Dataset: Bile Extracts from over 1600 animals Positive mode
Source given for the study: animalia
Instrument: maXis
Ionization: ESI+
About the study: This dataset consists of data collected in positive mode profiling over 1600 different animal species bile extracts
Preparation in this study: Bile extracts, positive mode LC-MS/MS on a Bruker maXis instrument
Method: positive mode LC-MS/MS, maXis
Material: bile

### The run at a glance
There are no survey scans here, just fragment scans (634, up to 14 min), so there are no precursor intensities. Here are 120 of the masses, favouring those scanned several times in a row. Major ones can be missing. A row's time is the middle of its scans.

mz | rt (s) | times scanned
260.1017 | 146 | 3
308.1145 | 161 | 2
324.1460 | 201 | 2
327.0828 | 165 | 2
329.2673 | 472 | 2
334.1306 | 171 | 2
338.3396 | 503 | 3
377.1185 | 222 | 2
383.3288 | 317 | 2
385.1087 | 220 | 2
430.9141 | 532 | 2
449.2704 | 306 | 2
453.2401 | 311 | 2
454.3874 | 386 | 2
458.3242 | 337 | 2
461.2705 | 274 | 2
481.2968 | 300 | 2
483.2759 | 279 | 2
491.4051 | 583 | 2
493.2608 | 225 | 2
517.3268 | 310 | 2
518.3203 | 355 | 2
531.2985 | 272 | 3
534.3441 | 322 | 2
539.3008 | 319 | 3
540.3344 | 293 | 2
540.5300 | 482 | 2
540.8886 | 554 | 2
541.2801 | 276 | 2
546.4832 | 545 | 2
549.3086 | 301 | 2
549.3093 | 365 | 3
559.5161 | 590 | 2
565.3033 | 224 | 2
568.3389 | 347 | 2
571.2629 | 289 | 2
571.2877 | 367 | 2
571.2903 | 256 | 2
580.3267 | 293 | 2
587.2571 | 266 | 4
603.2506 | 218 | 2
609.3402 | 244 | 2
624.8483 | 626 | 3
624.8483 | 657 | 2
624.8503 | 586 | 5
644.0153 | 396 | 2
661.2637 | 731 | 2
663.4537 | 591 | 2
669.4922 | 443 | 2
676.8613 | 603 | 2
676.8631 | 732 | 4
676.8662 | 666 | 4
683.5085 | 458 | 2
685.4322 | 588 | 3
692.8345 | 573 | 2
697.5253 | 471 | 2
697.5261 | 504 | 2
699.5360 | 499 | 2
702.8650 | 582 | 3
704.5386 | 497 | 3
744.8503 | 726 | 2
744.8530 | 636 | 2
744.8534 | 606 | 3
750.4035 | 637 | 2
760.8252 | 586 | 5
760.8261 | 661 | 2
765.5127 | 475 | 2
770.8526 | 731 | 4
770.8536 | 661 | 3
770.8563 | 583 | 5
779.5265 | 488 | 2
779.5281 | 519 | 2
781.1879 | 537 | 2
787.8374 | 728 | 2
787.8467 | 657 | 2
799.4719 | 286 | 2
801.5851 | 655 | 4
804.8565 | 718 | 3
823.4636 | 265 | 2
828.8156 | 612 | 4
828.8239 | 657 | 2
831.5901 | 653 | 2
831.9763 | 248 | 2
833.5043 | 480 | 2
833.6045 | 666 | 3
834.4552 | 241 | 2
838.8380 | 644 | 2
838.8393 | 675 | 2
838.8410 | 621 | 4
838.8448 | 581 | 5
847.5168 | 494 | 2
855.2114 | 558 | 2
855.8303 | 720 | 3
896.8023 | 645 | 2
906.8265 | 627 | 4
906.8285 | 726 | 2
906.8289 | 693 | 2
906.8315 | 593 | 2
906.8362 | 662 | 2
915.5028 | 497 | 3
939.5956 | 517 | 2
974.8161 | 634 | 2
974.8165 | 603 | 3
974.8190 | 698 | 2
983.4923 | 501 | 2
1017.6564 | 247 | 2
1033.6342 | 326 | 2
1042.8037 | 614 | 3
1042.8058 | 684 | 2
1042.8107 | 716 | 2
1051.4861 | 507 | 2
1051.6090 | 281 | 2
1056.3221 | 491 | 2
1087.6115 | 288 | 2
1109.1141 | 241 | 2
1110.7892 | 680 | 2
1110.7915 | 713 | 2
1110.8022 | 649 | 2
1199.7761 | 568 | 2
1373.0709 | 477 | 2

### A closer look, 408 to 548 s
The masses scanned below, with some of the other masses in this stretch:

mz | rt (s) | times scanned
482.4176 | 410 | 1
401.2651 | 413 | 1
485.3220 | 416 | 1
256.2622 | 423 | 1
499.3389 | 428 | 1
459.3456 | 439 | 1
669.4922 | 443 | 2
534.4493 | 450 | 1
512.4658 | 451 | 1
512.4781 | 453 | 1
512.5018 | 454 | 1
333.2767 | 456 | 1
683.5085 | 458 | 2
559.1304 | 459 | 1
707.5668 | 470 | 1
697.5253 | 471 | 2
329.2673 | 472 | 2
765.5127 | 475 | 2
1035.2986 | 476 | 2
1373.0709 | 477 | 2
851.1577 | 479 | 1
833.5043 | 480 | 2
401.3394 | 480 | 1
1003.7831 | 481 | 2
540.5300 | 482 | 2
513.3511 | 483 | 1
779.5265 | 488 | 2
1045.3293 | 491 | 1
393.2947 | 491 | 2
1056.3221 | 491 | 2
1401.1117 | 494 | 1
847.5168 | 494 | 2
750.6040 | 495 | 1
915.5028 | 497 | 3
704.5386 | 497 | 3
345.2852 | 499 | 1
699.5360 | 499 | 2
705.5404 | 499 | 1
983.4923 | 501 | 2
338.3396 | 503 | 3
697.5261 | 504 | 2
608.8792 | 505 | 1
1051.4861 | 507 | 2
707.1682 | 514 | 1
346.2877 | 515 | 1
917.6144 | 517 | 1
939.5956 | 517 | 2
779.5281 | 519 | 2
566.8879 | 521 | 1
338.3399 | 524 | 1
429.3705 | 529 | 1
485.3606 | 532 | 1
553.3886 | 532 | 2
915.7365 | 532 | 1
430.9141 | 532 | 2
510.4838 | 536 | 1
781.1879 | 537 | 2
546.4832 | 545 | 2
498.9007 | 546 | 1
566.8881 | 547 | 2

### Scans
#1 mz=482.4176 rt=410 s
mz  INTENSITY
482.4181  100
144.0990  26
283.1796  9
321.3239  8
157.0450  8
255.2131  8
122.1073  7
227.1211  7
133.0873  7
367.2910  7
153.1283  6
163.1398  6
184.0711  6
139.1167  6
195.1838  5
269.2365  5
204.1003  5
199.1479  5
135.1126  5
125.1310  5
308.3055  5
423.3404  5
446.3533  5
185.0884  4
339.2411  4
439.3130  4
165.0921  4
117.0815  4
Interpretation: Low-mass fragments fit 153.1283 C10H17O+, 125.1310 C9H17+.

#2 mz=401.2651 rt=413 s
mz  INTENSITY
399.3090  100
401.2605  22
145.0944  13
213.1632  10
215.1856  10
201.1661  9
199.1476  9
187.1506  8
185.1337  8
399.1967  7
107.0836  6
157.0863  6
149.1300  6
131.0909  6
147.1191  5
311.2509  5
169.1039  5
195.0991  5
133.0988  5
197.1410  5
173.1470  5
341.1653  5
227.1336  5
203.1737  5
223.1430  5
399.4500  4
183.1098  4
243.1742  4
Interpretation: Tentative composition C25H37O4+. This scan alone may not settle the call. Some main peaks are unassigned, so the spectrum may be mixed.

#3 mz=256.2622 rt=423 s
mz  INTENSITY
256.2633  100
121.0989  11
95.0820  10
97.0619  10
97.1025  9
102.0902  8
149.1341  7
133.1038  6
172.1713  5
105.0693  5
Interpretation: Likely formula C16H33NO ([M+H]+, ion C16H34NO+).

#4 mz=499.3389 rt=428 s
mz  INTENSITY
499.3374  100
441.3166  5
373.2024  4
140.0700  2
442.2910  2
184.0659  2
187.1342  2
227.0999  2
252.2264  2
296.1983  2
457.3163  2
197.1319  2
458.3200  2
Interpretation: Tentative composition C29H48NaO5+. Another ion of the same compound would help confirm this.

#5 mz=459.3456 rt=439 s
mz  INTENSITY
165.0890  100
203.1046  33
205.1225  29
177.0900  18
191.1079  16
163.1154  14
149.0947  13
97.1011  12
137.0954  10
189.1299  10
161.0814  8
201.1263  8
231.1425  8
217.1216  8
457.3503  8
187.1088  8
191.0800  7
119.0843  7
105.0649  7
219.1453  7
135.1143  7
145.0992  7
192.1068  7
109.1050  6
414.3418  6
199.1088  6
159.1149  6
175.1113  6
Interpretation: Composition C29H47O4+; not identified further. Likely class: Prenol lipids.
Peak formulas, by exact mass:
  97.1011 C7H13+
  119.0843 C9H11+
  137.0954 C9H13O+
  149.0947 C10H13O+
  161.0814 C7H13O4+
  175.1113 C12H15O+
  177.0900 C11H13O2+
  191.1079 C12H15O2+
  201.1263 C14H17O+
  203.1046 C13H15O2+
  205.1225 C13H17O2+
  217.1216 C14H17O2+
Possible structures for C29H46O4 [M+H]+ (probability):
  CC(=CCCC(C)CCCC(C)CCCC1(C)CCc2c(C)c(O)c(C)c(C)c2O1)C(=O)O (in silico) 0.14
  Cc1c(C)c2c(c(C=O)c1O)CCC(C)(C(=O)CCC(C)CCCC(C)CCCC(C)C)O2 0.10
  something else 0.76

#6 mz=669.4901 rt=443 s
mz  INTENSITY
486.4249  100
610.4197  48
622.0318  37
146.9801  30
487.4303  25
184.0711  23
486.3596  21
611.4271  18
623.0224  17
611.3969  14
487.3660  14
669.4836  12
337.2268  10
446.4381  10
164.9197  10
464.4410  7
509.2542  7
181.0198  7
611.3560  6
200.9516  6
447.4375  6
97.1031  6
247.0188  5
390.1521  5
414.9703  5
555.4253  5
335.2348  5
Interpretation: Tentatively the lipid SM 30:1;O2 (C35H71N2O6P, [M+Na]+).
Peak formulas, by exact mass:
  446.4381 C30H56NO+
  610.4197 C32H62NNaO6P+ loss of C3H9N

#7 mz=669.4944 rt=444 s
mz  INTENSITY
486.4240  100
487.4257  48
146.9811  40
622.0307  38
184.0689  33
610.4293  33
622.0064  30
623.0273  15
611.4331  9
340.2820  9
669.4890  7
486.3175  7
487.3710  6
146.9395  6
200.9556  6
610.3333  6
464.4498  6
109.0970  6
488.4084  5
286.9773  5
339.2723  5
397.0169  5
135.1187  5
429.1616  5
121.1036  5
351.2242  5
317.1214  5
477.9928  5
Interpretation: Tentatively the lipid SM 30:1;O2 (C35H71N2O6P, [M+Na]+).
Peak formulas, by exact mass:
  488.4084 C29H55NNaO3+ loss of C6H16NO3P
  669.4890 C35H71N2NaO6P+ precursor

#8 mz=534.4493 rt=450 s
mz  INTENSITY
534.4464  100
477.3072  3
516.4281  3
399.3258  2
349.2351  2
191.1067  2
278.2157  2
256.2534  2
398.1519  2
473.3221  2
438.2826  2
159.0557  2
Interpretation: Tentative composition C31H61NNaO4+. Another ion of the same compound would help confirm this.

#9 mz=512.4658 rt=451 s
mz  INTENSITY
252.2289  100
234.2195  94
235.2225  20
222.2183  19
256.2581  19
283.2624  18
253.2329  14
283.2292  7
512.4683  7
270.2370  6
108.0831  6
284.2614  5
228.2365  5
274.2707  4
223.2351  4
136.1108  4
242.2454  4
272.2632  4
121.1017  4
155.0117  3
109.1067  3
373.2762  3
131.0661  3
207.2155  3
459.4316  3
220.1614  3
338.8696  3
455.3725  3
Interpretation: Tentative composition C31H62NO4+. Some main peaks are unassigned, so the spectrum may be mixed.

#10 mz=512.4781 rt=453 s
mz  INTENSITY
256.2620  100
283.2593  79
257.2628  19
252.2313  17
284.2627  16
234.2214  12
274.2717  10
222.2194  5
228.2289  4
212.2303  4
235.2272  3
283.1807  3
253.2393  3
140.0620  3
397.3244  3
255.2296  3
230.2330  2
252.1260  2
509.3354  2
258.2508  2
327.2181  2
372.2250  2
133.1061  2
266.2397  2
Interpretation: Formula candidates: C30H62N3O3+ 0.19.

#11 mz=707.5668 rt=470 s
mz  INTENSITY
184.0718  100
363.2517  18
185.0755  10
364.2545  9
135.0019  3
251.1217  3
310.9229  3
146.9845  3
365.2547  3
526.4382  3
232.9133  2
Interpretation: Likely the lipid PC O-30:1 (C38H76NO7P, [M+NH4]+).
Peak formulas, by exact mass:
  184.0718 C5H15NO4P+

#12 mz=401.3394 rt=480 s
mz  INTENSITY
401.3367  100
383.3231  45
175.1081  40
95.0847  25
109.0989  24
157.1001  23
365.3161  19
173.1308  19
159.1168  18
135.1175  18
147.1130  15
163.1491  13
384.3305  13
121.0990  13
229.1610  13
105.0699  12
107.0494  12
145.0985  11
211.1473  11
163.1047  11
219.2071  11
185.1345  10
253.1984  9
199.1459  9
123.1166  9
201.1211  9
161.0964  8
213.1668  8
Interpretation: Composition C27H45O2+; not identified further.

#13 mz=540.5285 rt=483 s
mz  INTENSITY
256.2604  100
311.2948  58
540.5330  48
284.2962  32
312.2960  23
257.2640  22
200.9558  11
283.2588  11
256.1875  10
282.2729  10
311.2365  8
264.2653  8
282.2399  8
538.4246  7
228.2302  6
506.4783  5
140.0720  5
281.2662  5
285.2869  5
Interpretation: Tentative composition C34H70NO3+. This scan alone may not settle the call. Some main peaks are unassigned, so the spectrum may be mixed.

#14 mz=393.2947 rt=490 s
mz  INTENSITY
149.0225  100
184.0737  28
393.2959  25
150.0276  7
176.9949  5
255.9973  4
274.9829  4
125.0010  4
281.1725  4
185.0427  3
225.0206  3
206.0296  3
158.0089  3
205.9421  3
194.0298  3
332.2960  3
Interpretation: Tentative composition C22H42NaO4+. This scan alone may not settle the call.

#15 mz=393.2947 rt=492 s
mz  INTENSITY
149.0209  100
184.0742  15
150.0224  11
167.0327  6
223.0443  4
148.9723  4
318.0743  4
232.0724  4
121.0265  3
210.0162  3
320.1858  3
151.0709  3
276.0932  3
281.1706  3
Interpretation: Likely formula C22H42O4 ([M+Na]+, ion C22H42NaO4+).
Possible structures for C22H42O4 [M+Na]+ (probability):
  Dioctyl adipate, CCCCCCCCOC(=O)CCCCC(=O)OCCCCCCCC 0.22
  something else 0.78

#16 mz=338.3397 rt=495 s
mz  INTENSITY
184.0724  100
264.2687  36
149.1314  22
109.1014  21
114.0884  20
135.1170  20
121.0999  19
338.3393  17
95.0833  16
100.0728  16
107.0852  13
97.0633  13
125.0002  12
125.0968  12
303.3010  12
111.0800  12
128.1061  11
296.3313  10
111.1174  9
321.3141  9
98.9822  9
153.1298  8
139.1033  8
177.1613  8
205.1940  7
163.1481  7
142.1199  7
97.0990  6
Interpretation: Neutral losses: H2O + NH3 to 303.3010. Low-mass fragments fit 135.1170 C10H15+, 111.1174 C8H15+, 109.1014 C8H13+.

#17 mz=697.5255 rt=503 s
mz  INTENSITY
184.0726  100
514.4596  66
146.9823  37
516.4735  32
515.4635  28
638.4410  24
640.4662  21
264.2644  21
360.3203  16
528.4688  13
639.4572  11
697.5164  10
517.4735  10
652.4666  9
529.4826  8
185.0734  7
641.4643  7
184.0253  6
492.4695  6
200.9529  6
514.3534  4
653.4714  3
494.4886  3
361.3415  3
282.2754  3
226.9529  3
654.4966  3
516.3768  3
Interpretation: Tentatively the lipid SM 34:4;O2 (C39H73N2O6P, [M+H]+).
Peak formulas, by exact mass:
  184.0726 C5H15NO4P+
  514.4596 C34H60NO2+ loss of C5H14NO4P
  640.4662 C36H67NO6P+ loss of C3H7N
  641.4643 C35H66N2O6P+ loss of C4H8
  652.4666 C37H67NO6P+ loss of C2H7N

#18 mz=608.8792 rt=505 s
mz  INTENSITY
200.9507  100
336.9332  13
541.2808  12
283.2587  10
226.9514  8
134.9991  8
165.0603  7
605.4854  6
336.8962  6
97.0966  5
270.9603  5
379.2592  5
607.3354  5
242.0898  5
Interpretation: Likely inorganic or metal-containing ion.

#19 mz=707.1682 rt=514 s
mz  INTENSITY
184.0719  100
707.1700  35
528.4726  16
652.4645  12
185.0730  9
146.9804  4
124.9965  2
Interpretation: Likely siloxane background ion. This scan alone may not settle the call.

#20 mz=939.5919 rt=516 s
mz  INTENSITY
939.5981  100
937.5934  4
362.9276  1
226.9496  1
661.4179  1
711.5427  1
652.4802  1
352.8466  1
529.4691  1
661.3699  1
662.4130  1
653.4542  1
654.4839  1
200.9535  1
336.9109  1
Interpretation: Tentative composition C51H88O13P+. This scan alone may not settle the call.

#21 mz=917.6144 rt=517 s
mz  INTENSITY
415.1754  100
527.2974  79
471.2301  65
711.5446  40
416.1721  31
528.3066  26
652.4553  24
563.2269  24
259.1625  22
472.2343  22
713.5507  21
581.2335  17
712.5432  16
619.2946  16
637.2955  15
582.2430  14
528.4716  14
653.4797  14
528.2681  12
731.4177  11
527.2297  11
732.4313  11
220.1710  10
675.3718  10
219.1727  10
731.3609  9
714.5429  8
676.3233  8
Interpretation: Tentatively CC(C)(C)c1cc(CCC(=O)OCC(CO)(COC(=O)CCc2cc(C(C)(C)C)c(O)c(C(C)(C)C)c2)COC(=O)CCc2cc(C(C)(C)C)c(O)c(C(C)(C)C)c2)cc(C(C)(C)C)c1O (C56H84O10, [M+H]+). This scan alone may not settle the call.
Peak formulas, by exact mass:
  219.1727 C15H23O+
  415.1754 C23H27O7+
  471.2301 C34H31O2+
  527.2297 C29H35O9+
  527.2974 C31H43O7+
  563.2269 C32H35O9+
  581.2335 C32H37O10+
  619.2946 C36H43O9+
  637.2955 C36H45O10+
  653.4797 C41H65O6+
  711.5446 C41H75O9+
  731.4177 C44H59O9+ loss of C12H26O
Possible structures for C56H84O10 [M+H]+ (probability):
  CC(C)(C)c1cc(CCC(=O)OCC(CO)(COC(=O)CCc2cc(C(C)(C)C)c(O)c(C(C)(C)C)c2)COC(=O)CCc2cc(C(C)(C)C)c(O)c(C(C)(C)C)c2)cc(C(C)(C)C)c1O 0.68
  something else 0.32

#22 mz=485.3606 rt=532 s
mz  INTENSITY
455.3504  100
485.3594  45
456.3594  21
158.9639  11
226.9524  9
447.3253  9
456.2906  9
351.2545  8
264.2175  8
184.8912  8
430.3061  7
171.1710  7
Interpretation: Formula candidates: C31H49O4+ 0.29. Neutral losses: CH2O to 455.3504.

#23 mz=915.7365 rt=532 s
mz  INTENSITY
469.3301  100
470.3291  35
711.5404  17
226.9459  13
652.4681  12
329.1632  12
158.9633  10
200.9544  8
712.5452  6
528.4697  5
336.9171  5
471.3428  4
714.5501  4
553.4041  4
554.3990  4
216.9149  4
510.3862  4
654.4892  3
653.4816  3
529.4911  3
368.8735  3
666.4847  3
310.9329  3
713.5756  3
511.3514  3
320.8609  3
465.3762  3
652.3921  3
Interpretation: Tentative composition C58H100NaO6+. This scan alone may not settle the call.

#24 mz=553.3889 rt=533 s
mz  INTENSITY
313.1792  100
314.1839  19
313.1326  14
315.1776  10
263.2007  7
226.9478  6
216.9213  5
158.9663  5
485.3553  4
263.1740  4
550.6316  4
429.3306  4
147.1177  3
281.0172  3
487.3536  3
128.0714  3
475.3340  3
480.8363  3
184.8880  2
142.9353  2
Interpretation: Tentative composition C30H58NaO5S+.
Peak formulas, by exact mass:
  263.2007 C17H27O2+
  313.1792 C15H30NaO3S+
Possible structures for C30H58O5S [M+Na]+ (probability):
  Didodecyl 3,3'-sulphinylbispropionate, CCCCCCCCCCCCOC(=O)CC[S+]([O-])CCC(=O)OCCCCCCCCCCCC 0.35
  something else 0.65

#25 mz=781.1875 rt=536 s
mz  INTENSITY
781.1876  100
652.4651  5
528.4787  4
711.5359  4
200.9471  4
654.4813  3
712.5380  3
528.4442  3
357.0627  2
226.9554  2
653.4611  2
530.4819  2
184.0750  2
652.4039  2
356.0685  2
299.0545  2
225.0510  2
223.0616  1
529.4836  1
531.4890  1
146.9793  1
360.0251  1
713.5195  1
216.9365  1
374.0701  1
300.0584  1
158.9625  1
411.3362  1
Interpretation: Likely siloxane background ion. This scan alone may not settle the call.

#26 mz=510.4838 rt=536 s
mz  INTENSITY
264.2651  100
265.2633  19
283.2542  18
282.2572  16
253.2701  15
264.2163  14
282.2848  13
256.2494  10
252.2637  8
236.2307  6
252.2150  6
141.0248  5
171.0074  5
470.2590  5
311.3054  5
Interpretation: Tentative composition C32H64NO3+. Some main peaks are unassigned, so the spectrum may be mixed.

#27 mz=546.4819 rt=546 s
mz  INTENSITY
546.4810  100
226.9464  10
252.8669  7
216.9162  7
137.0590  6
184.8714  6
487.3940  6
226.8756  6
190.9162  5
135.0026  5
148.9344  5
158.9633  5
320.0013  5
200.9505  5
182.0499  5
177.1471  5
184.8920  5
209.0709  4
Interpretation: Tentative composition C33H65NNaO3+. This scan alone may not settle the call.

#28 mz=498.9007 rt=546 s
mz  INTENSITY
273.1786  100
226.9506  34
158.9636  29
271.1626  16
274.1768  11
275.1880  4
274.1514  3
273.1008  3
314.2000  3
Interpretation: Likely salt cluster ion. This scan alone may not settle the call.

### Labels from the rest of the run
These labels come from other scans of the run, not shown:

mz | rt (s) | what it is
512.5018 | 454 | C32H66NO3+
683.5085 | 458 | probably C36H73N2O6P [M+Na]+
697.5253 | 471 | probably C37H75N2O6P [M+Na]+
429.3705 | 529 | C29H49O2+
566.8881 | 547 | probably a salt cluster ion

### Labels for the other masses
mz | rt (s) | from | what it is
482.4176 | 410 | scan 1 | unknown
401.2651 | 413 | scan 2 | tentatively C25H37O4+ (the spectrum may be mixed)
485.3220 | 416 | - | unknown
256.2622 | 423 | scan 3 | probably C16H33NO [M+H]+
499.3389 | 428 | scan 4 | tentatively C29H48NaO5+
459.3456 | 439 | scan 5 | C29H47O4+
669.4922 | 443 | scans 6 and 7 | tentatively SM 30:1;O2, C35H71N2O6P [M+Na]+
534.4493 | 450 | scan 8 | tentatively C31H61NNaO4+
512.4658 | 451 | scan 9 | tentatively C31H62NO4+ (the spectrum may be mixed)
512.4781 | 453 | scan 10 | unknown
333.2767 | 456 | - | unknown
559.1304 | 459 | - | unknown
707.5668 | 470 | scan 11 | likely PC O-30:1, C38H76NO7P [M+NH4]+
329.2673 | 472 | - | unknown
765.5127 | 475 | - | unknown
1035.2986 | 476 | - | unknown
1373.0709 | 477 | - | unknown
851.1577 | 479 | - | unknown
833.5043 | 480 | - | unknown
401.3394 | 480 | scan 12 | probably C27H45O2+
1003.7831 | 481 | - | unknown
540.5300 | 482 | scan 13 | tentatively C34H70NO3+ (the spectrum may be mixed)
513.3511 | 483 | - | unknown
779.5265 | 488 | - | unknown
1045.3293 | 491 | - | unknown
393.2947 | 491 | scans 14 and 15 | probably C22H42O4 [M+Na]+
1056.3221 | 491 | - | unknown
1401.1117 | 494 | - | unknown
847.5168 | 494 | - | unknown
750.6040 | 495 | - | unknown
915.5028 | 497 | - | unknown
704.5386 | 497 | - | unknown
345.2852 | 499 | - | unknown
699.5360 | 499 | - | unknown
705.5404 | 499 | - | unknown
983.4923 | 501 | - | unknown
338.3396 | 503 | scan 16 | unknown
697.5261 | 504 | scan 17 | tentatively SM 34:4;O2, C39H73N2O6P [M+H]+
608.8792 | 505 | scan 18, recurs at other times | probably an inorganic or metal-containing ion (perhaps background, or a peak's tail)
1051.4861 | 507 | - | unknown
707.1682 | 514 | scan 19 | probably a siloxane background ion
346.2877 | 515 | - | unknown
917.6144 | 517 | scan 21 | tentatively CC(C)(C)c1cc(CCC(=O)OCC(CO)(COC(=O)CCc2cc(C(C)(C)C)c(O)c(C(C)(C)C)c2)COC(=O)CCc2cc(C(C)(C)C)c(O)c(C(C)(C)C)c2)cc(C(C)(C)C)c1O, C56H84O10 [M+H]+, usually a lab contaminant
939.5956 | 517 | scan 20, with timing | tentatively C51H88O13P+, though it may just be [M+Na]+ of the molecule that gives 917.6144 (C56H84O10), usually a lab contaminant
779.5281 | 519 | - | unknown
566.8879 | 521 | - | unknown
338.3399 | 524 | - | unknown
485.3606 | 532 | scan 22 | unknown
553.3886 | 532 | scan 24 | tentatively C30H58NaO5S+
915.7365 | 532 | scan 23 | tentatively C58H100NaO6+
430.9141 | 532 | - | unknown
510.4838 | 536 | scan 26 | tentatively C32H64NO3+ (the spectrum may be mixed)
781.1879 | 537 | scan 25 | probably a siloxane background ion
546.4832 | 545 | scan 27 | tentatively C33H65NNaO3+
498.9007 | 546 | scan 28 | probably a salt cluster ion